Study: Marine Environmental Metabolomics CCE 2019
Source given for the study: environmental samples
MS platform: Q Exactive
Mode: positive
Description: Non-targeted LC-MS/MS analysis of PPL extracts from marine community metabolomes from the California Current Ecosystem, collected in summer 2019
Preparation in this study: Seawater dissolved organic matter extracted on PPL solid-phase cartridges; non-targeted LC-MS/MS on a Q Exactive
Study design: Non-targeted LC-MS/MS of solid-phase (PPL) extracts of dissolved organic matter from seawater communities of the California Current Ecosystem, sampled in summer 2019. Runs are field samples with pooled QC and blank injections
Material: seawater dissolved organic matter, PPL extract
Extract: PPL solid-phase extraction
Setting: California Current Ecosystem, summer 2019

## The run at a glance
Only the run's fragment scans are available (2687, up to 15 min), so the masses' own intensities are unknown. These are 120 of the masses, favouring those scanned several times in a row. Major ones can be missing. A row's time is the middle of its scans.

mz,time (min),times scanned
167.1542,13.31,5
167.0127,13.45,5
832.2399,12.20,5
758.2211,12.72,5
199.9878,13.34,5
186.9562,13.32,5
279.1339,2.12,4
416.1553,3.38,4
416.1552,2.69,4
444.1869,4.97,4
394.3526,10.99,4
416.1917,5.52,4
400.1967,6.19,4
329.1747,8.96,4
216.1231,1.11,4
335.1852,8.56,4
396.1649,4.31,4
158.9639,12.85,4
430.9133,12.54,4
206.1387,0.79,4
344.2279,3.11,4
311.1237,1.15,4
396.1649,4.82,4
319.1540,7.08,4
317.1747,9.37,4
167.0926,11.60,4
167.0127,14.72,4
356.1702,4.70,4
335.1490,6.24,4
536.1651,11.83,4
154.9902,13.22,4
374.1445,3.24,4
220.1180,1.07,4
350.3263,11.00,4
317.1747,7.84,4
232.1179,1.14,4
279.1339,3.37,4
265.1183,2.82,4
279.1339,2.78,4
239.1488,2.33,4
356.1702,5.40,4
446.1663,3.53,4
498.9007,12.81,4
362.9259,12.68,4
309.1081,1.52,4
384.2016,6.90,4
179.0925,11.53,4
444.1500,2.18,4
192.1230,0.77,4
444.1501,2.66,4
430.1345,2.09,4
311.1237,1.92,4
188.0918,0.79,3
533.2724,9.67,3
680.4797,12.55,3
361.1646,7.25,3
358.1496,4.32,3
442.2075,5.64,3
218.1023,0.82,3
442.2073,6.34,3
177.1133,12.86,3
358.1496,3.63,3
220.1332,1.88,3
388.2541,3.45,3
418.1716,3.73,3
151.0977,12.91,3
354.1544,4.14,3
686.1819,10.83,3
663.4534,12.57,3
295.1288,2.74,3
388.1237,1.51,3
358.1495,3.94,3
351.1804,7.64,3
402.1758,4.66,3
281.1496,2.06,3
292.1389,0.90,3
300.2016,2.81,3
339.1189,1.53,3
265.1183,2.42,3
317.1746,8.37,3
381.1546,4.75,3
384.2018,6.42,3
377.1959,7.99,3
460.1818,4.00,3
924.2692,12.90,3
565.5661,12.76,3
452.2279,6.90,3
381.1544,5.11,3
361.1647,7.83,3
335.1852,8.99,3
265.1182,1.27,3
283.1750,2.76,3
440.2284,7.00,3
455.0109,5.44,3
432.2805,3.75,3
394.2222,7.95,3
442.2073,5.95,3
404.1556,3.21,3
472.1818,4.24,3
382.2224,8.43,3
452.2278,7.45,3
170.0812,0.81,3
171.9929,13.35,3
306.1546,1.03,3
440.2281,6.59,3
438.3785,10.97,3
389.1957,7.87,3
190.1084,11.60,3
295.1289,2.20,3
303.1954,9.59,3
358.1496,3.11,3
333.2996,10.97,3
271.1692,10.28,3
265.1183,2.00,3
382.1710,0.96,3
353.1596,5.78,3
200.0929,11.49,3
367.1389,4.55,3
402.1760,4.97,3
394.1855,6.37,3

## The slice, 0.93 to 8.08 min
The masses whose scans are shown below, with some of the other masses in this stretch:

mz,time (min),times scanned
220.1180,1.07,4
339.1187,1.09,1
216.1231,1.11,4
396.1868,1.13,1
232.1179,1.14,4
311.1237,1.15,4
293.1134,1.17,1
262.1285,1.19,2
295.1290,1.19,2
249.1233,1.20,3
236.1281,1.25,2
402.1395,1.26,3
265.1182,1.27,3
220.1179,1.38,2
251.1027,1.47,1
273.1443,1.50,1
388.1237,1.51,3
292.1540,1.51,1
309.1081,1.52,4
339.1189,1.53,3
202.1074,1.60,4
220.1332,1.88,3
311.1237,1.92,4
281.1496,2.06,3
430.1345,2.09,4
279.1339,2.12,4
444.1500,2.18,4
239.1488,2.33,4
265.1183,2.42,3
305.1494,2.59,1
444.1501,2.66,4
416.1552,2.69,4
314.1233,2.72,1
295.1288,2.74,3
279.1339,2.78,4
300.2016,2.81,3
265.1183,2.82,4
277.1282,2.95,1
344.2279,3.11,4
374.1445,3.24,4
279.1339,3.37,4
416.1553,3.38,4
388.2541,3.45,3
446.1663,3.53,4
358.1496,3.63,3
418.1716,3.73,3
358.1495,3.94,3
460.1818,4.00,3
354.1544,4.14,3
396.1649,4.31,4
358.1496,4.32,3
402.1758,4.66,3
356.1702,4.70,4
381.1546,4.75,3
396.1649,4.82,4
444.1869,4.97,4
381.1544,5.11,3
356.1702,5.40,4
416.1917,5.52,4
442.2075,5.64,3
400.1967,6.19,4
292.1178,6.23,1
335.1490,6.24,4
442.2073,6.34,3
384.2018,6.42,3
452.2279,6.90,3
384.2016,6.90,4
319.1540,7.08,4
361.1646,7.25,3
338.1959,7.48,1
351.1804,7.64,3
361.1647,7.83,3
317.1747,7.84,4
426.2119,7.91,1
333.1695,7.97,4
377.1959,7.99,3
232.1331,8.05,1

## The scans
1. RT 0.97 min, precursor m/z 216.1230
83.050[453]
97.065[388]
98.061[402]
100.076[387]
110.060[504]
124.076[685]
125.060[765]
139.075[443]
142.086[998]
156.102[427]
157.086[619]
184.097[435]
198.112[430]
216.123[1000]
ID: The ion is C10H18NO4+.
Peaks: 83.050 C5H7O+ | 97.065 C6H9O+ | 98.061 C5H8NO+ | 100.076 C5H10NO+ | 110.060 C6H8NO+ | 124.076 C7H10NO+ loss of C3H8O3 | 125.060 C7H9O2+ loss of C3H9NO2 | 139.075 C8H11O2+ loss of C2H7NO2 | 142.086 C7H12NO2+ loss of C3H6O2 | 156.102 C8H14NO2+ loss of C2H4O2 | 157.086 C8H13O3+ loss of C2H5NO | 184.097 C9H14NO3+ loss of CH4O | 198.112 C10H16NO3+ loss of H2O | 216.123 precursor

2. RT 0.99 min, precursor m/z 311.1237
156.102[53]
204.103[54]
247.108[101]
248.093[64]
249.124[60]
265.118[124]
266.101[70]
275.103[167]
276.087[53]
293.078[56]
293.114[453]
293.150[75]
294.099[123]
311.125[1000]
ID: Likely formula C14H18N2O6 ([M+H]+, ion C14H19N2O6+).
Peaks: 156.102 C8H14NO2+ | 204.103 C12H14NO2+ | 248.093 C13H14NO4+ loss of CH5NO2 | 249.124 C13H17N2O3+ loss of CH2O3 | 265.118 C13H17N2O4+ loss of CH2O2 | 275.103 C14H15N2O4+ loss of 2 H2O | 276.087 C14H14NO5+ loss of H2O + NH3 | 293.114 C14H17N2O5+ loss of H2O | 294.099 C14H16NO6+ loss of NH3 | 311.125 precursor

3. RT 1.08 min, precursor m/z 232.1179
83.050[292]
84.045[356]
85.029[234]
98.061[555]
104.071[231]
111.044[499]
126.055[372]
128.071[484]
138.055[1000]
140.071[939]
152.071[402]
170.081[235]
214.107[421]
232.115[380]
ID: The ion is C10H18NO5+.
Peaks: 83.050 C5H7O+ | 84.045 C4H6NO+ | 85.029 C4H5O2+ | 98.061 C5H8NO+ | 104.071 C4H10NO2+ | 111.044 C6H7O2+ | 126.055 C6H8NO2+ | 128.071 C6H10NO2+ | 138.055 C7H8NO2+ | 140.071 C7H10NO2+ loss of C3H8O3 | 152.071 C8H10NO2+ | 170.081 C8H12NO3+ loss of C2H6O2 | 214.107 C10H16NO4+ loss of H2O

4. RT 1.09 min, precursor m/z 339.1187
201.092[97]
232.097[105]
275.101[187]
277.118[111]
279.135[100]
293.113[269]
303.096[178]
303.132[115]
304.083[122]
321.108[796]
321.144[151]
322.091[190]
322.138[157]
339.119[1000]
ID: The ion is C15H19N2O7+.
Peaks: 201.092 C13H13O2+ | 232.097 C13H14NO3+ | 275.101 C11H17NO7+• | 293.113 C14H17N2O5+ loss of CH2O2 | 304.083 C15H14NO6+ loss of H2O + NH3 | 321.108 C15H17N2O6+ loss of H2O | 339.119 precursor

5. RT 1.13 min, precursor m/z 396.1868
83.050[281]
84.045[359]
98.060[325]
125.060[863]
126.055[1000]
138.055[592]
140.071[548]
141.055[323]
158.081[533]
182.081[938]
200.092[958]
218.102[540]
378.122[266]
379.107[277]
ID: Likely formula C16H29NO10 ([M+H]+, ion C16H30NO10+). Likely class: Organooxygen compounds.
Peaks: 83.050 C5H7O+ | 84.045 C4H6NO+ | 98.060 C5H8NO+ | 125.060 C7H9O2+ | 126.055 C6H8NO2+ | 138.055 C7H8NO2+ | 140.071 C7H10NO2+ | 141.055 C7H9O3+ | 158.081 C7H12NO3+ | 182.081 C9H12NO3+ | 200.092 C9H14NO4+ | 218.102 C9H16NO5+

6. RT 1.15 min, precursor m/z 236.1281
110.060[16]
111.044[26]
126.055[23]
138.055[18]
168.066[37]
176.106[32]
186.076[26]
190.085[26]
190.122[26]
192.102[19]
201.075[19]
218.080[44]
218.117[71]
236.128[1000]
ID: The ion is C13H18NO3+.
Peaks: 110.060 C6H8NO+ | 111.044 C6H7O2+ | 126.055 C6H8NO2+ | 138.055 C7H8NO2+ loss of C6H10O | 168.066 C8H10NO3+ loss of C5H8 | 192.102 C11H14NO2+ loss of C2H4O | 218.117 C13H16NO2+ loss of H2O | 236.128 precursor

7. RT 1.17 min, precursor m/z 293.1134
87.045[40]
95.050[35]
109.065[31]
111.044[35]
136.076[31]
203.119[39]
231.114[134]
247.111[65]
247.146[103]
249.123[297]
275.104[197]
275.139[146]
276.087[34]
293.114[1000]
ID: Elutes with scan 2, and together they fit one molecule, C14H18N2O6, as [M+H]+ there and [M+H-H2O]+ here. So this ion is probably C14H17N2O5+.
Peaks: 87.045 C4H7O2+ | 95.050 C6H7O+ | 109.065 C7H9O+ | 111.044 C6H7O2+ | 136.076 C8H10NO+ | 203.119 C12H15N2O+ loss of C2H2O4 | 231.114 C13H15N2O2+ loss of CH2O3 | 249.123 C13H17N2O3+ loss of CO2 | 275.104 C14H15N2O4+ loss of H2O | 276.087 C14H14NO5+ loss of NH3 | 293.114 precursor

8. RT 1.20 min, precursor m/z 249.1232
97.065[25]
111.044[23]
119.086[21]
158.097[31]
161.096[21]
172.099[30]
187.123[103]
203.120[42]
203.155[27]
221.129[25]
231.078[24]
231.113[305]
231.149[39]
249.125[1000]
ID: The ion is C13H17N2O3+.
Peaks: 97.065 C6H9O+ | 111.044 C6H7O2+ | 119.086 C9H11+ | 158.097 C11H12N+ loss of C2H5NO3 | 161.096 C11H13O+ loss of C2H4N2O2 | 187.123 C12H15N2+ loss of CH2O3 | 221.129 C12H17N2O2+ loss of CO | 231.113 C13H15N2O2+ loss of H2O | 249.125 precursor

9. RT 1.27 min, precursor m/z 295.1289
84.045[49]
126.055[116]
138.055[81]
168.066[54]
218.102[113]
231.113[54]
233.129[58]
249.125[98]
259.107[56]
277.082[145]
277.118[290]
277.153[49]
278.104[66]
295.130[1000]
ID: The ion is C14H19N2O5+.
Peaks: 84.045 C4H6NO+ | 126.055 C6H8NO2+ | 138.055 C7H8NO2+ | 168.066 C8H10NO3+ | 231.113 C13H15N2O2+ loss of CH2O2 + H2O | 233.129 C13H17N2O2+ loss of CH2O3 | 249.125 C13H17N2O3+ loss of CH2O2 | 277.118 C14H17N2O4+ loss of H2O | 278.104 C14H16NO5+ loss of NH3 | 295.130 precursor

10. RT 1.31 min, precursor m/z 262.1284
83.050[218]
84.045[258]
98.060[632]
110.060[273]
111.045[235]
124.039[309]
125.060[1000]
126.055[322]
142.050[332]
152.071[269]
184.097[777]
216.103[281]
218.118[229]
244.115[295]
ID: Likely formula C11H19NO6 ([M+H]+, ion C11H20NO6+).
Peaks: 83.050 C5H7O+ | 84.045 C4H6NO+ | 98.060 C5H8NO+ | 110.060 C6H8NO+ | 111.045 C6H7O2+ | 124.039 C6H6NO2+ | 125.060 C7H9O2+ | 126.055 C6H8NO2+ | 142.050 C6H8NO3+ | 152.071 C8H10NO2+ | 184.097 C9H14NO3+ loss of C2H6O3

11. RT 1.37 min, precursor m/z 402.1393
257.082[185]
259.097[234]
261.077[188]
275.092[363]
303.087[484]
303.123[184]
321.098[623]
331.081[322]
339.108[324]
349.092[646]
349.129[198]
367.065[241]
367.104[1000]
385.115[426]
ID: Likely formula C17H20O10 ([M+NH4]+, ion C17H24NO10+).
Peaks: 257.082 C15H13O4+ | 259.097 C15H15O4+ | 261.077 C14H13O5+ | 275.092 C15H15O5+ | 303.087 C16H15O6+ | 321.098 C16H17O7+ | 331.081 C17H15O7+ | 339.108 C16H19O8+ loss of CH5NO2 | 349.092 C17H17O8+ loss of 2 H2O + NH3 | 367.104 C17H19O9+ loss of H2O + NH3 | 385.115 C17H21O10+ loss of NH3

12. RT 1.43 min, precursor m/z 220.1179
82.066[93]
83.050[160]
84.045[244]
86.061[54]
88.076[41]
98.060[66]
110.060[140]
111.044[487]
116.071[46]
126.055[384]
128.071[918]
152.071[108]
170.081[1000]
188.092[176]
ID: Likely formula C9H17NO5 ([M+H]+, ion C9H18NO5+). Likely class: Organooxygen compounds.
Peaks: 82.066 C5H8N+ | 83.050 C5H7O+ | 84.045 C4H6NO+ | 86.061 C4H8NO+ | 88.076 C4H10NO+ | 98.060 C5H8NO+ | 110.060 C6H8NO+ | 111.044 C6H7O2+ | 116.071 C5H10NO2+ | 126.055 C6H8NO2+ | 128.071 C6H10NO2+ loss of C3H8O3 | 152.071 C8H10NO2+ | 170.081 C8H12NO3+ | 188.092 C8H14NO4+ loss of CH4O

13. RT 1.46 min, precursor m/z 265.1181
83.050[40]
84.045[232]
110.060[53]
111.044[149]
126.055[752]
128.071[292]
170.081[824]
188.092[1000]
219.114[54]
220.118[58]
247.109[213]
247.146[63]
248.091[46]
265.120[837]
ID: The ion is C13H17N2O4+.
Peaks: 84.045 C4H6NO+ | 110.060 C6H8NO+ | 111.044 C6H7O2+ | 126.055 C6H8NO2+ | 128.071 C6H10NO2+ | 170.081 C8H12NO3+ loss of C5H5NO | 188.092 C8H14NO4+ loss of C5H3N | 219.114 C12H15N2O2+ loss of CH2O2 | 247.109 C13H15N2O3+ loss of H2O | 265.120 precursor

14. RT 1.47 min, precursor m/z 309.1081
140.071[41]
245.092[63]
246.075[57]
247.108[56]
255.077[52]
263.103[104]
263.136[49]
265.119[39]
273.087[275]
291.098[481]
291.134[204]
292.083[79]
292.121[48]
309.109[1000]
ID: The ion is C14H17N2O6+.
Peaks: 140.071 C7H10NO2+ | 247.108 C13H15N2O3+ loss of CH2O3 | 255.077 C14H11N2O3+ loss of 3 H2O | 263.103 C13H15N2O4+ loss of CH2O2 | 265.119 C13H17N2O4+ loss of CO2 | 273.087 C14H13N2O4+ loss of 2 H2O | 291.098 C14H15N2O5+ loss of H2O | 292.083 C14H14NO6+ loss of NH3 | 309.109 precursor

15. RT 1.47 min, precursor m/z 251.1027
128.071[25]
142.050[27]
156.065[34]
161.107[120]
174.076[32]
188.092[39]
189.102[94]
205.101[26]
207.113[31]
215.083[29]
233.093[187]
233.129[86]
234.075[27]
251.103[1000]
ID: The ion is C12H15N2O4+.
Peaks: 128.071 C6H10NO2+ | 142.050 C6H8NO3+ | 161.107 C10H13N2+ loss of C2H2O4 | 174.076 C7H12NO4+ loss of C5H3N | 189.102 C11H13N2O+ loss of CH2O3 | 207.113 C11H15N2O2+ loss of CO2 | 215.083 C12H11N2O2+ loss of 2 H2O | 233.093 C12H13N2O3+ loss of H2O | 251.103 precursor

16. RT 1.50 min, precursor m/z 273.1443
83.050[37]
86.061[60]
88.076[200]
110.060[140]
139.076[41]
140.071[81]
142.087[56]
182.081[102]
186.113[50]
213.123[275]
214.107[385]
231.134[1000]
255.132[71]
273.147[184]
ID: The ion is C12H21N2O5+.
Peaks: 86.061 C4H8NO+ | 88.076 C4H10NO+ | 110.060 C6H8NO+ | 139.076 C8H11O2+ | 140.071 C7H10NO2+ | 142.087 C7H12NO2+ | 182.081 C9H12NO3+ loss of C3H9NO2 | 186.113 C9H16NO3+ loss of C3H5NO2 | 213.123 C10H17N2O3+ loss of C2H4O2 | 214.107 C10H16NO4+ loss of C2H5NO | 231.134 C10H19N2O4+ loss of C2H2O | 273.147 precursor

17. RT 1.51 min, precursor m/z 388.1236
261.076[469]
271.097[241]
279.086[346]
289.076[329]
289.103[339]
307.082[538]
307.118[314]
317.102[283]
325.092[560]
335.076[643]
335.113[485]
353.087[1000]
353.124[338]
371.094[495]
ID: Likely formula C16H18O10 ([M+NH4]+, ion C16H22NO10+).
Peaks: 279.086 C14H15O6+ | 307.082 C15H15O7+ | 325.092 C15H17O8+ loss of CH5NO2 | 335.076 C16H15O8+ loss of 2 H2O + NH3 | 353.087 C16H17O9+ loss of H2O + NH3

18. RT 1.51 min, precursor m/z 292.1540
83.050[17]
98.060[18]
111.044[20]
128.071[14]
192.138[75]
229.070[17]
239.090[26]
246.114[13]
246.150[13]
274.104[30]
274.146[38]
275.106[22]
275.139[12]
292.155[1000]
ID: The ion is C16H22NO4+.
Peaks: 83.050 C5H7O+ | 98.060 C5H8NO+ | 111.044 C6H7O2+ | 128.071 C6H10NO2+ | 192.138 C12H18NO+ | 246.114 C14H16NO3+ loss of C2H6O | 246.150 C15H20NO2+ loss of CH2O2 | 292.155 precursor

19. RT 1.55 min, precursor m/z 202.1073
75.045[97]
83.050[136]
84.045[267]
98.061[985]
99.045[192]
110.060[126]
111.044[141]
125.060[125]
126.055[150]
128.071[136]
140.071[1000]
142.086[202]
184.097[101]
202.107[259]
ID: The ion is C9H16NO4+.
Peaks: 75.045 C3H7O2+ | 83.050 C5H7O+ | 84.045 C4H6NO+ | 98.061 C5H8NO+ | 99.045 C5H7O2+ | 110.060 C6H8NO+ loss of C3H8O3 | 111.044 C6H7O2+ loss of C3H9NO2 | 125.060 C7H9O2+ loss of C2H7NO2 | 126.055 C6H8NO2+ loss of C3H8O2 | 128.071 C6H10NO2+ loss of C3H6O2 | 140.071 C7H10NO2+ loss of C2H6O2 | 142.086 C7H12NO2+ loss of C2H4O2 | 184.097 C9H14NO3+ loss of H2O | 202.107 precursor

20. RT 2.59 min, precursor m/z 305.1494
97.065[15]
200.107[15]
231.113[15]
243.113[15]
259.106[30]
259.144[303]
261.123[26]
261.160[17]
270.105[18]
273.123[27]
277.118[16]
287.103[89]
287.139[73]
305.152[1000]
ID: The ion is C16H21N2O4+.
Peaks: 97.065 C6H9O+ | 200.107 C13H14NO+ | 231.113 C13H15N2O2+ loss of C3H6O2 | 259.144 C15H19N2O2+ loss of CH2O2 | 261.160 C15H21N2O2+ loss of CO2 | 305.152 precursor
Chance of each structure for C16H20N2O4 [M+H]+: O=C1CC2OCC=C3CN4CCC5(C(=O)O)C(N1)C2C3CC45 0.06 | CCC1=C(C=C2NC(=O)C(CCC(=O)O)=C2C)NC(=O)C1C 0.05 | CCC1C(=O)NC(C=C2NC(=O)C(CCC(=O)O)=C2C)=C1C 0.04 | none of these 0.85

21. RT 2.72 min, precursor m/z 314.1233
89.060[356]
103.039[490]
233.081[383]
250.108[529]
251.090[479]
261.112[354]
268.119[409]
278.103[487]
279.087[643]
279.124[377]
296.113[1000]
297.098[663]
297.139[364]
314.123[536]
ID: Likely formula C14H19NO7 ([M+H]+, ion C14H20NO7+).
Peaks: 89.060 C4H9O2+ | 103.039 C4H7O3+ | 233.081 C13H13O4+ | 250.108 C13H16NO4+ loss of CH2O2 + H2O | 268.119 C13H18NO5+ loss of CH2O2 | 278.103 C14H16NO5+ loss of 2 H2O | 279.087 C14H15O6+ loss of H2O + NH3 | 296.113 C14H18NO6+ loss of H2O | 297.098 C14H17O7+ loss of NH3 | 314.123 precursor

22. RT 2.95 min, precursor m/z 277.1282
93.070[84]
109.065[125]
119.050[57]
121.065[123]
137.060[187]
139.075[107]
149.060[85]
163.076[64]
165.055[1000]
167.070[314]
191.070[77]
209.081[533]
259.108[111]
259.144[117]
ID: Likely formula C12H20O7 ([M+H]+, ion C12H21O7+).
Peaks: 93.070 C7H9+ | 109.065 C7H9O+ | 119.050 C8H7O+ | 121.065 C8H9O+ | 137.060 C8H9O2+ | 139.075 C8H11O2+ | 149.060 C9H9O2+ | 163.076 C10H11O2+ | 165.055 C9H9O3+ | 167.070 C9H11O3+ | 191.070 C11H11O3+ | 209.081 C11H13O4+

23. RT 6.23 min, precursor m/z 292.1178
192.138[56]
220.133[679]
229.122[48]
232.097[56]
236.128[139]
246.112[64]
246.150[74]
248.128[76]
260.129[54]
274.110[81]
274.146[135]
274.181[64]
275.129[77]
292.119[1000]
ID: The ion is C15H18NO5+.
Peaks: 192.138 C12H18NO+ loss of C3O4 | 220.133 C13H18NO2+ loss of C2O3 | 232.097 C13H14NO3+ loss of C2H4O2 | 236.128 C13H18NO3+ loss of C2O2 | 292.119 precursor

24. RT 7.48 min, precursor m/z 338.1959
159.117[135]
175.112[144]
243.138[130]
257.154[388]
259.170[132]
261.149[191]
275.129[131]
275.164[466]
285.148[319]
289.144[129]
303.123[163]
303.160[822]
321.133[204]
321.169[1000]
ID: Likely formula C18H24O5 ([M+NH4]+, ion C18H28NO5+).
Peaks: 159.117 C12H15+ | 175.112 C12H15O+ | 243.138 C16H19O2+ | 257.154 C17H21O2+ | 259.170 C17H23O2+ loss of CH5NO3 | 261.149 C16H21O3+ loss of C2H7NO2 | 275.129 C16H19O4+ | 275.164 C17H23O3+ loss of CH5NO2 | 289.144 C17H21O4+ | 303.160 C18H23O4+ loss of H2O + NH3

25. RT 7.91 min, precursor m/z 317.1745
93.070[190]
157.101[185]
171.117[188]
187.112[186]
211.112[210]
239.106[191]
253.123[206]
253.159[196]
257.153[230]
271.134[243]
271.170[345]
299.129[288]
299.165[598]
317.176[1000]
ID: Likely formula C19H24O4 ([M+H]+, ion C19H25O4+).
Peaks: 93.070 C7H9+ | 157.101 C12H13+ | 171.117 C13H15+ | 187.112 C13H15O+ | 211.112 C15H15O+ | 253.123 C17H17O2+ | 253.159 C18H21O+ loss of CH2O2 + H2O | 271.134 C17H19O3+ loss of C2H6O | 271.170 C18H23O2+ loss of CH2O2 | 299.165 C19H23O3+ loss of H2O | 317.176 precursor

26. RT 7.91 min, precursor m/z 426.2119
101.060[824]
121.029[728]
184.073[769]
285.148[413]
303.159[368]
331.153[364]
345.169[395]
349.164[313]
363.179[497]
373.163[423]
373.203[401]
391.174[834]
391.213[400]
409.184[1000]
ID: Small ions: 101.060 C5H9O2+. No formula scored well. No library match.

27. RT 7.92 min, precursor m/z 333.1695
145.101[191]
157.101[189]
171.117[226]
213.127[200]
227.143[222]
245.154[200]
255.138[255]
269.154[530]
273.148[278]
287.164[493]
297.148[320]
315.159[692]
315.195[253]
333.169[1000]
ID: The ion is C19H25O5+.
Peaks: 157.101 C12H13+ | 171.117 C13H15+ | 213.127 C15H17O+ | 227.143 C16H19O+ | 245.154 C16H21O2+ loss of C3H4O3 | 269.154 C18H21O2+ loss of CH2O2 + H2O | 273.148 C17H21O3+ loss of C2H4O2 | 287.164 C18H23O3+ loss of CH2O2 | 333.169 precursor

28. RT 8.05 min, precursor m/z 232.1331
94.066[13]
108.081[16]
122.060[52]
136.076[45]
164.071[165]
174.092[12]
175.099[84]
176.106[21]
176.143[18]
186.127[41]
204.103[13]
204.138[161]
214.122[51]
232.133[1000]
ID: The ion is C14H18NO2+.
Peaks: 94.066 C6H8N+ | 108.081 C7H10N+ | 122.060 C7H8NO+ | 136.076 C8H10NO+ loss of C6H8O | 164.071 C9H10NO2+ loss of C5H8 | 174.092 C11H12NO+ loss of C3H6O | 175.099 C11H13NO+• | 176.143 C12H18N+ loss of C2O2 | 204.103 C12H14NO2+ loss of C2H4 | 204.138 C13H18NO+ loss of CO | 232.133 precursor

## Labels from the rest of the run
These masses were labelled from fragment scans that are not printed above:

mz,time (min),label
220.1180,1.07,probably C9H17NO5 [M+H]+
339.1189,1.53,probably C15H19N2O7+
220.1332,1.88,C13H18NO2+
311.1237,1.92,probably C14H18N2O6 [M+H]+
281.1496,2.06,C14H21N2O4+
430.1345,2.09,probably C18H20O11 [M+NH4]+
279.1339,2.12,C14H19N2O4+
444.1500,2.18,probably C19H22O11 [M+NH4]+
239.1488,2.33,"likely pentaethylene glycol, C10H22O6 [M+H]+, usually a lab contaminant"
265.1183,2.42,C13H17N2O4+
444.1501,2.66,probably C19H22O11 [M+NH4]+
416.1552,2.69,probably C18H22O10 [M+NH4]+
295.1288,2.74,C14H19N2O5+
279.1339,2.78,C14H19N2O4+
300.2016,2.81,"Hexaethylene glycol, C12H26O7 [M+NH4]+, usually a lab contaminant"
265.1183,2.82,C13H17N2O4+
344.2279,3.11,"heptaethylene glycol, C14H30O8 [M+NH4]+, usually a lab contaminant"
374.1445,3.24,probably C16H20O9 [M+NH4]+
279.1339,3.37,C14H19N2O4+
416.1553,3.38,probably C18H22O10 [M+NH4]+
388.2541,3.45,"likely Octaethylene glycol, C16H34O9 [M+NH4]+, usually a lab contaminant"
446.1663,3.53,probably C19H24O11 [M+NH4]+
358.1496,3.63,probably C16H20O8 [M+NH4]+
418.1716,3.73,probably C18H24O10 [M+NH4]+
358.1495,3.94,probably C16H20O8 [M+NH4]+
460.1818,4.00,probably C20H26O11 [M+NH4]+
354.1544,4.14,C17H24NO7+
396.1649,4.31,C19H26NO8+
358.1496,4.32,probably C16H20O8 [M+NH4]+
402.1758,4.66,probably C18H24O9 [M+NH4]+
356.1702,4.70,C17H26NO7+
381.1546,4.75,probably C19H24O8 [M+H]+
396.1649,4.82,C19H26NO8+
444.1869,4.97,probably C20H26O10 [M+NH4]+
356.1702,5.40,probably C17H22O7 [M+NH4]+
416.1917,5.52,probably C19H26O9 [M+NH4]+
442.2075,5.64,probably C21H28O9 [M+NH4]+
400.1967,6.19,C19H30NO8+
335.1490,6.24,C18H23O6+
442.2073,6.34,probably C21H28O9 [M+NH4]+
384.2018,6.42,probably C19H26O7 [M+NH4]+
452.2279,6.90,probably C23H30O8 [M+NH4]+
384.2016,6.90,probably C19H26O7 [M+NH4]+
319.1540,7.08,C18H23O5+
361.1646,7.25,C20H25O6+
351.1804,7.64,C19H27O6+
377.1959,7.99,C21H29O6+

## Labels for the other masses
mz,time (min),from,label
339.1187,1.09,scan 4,C15H19N2O7+
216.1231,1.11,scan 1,C10H18NO4+
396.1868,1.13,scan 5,probably C16H29NO10 [M+H]+
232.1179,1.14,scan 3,C10H18NO5+
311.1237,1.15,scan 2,probably C14H18N2O6 [M+H]+
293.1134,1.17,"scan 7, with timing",probably [M+H-H2O]+ of the molecule that gives 311.1237 (C14H18N2O6)
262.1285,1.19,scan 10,probably C11H19NO6 [M+H]+
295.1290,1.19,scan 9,C14H19N2O5+
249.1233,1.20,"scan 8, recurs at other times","C13H17N2O3+ (perhaps background, or a peak's tail)"
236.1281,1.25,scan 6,C13H18NO3+
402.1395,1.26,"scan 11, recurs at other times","probably C17H20O10 [M+NH4]+ (perhaps background, or a peak's tail)"
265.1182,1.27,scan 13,C13H17N2O4+
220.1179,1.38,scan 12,probably C9H17NO5 [M+H]+
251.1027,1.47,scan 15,C12H15N2O4+
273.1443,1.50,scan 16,C12H21N2O5+
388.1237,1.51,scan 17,probably C16H18O10 [M+NH4]+
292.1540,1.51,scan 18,C16H22NO4+
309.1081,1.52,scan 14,C14H17N2O6+
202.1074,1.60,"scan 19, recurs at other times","C9H16NO4+ (perhaps background, or a peak's tail)"
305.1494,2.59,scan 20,C16H21N2O4+
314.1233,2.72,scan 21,probably C14H19NO7 [M+H]+
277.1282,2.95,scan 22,probably C12H20O7 [M+H]+
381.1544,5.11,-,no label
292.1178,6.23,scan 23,C15H18NO5+
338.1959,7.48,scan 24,probably C18H24O5 [M+NH4]+
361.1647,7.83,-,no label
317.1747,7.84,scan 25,probably C19H24O4 [M+H]+
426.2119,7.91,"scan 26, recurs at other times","no label (perhaps background, or a peak's tail)"
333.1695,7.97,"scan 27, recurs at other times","C19H25O5+ (perhaps background, or a peak's tail)"
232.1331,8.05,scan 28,C14H18NO2+

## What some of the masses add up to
- At 1.15 min, 2 masses probably come from one molecule, C14H18N2O6: 311.1237 [M+H]+ and 293.1134 [M+H-H2O]+.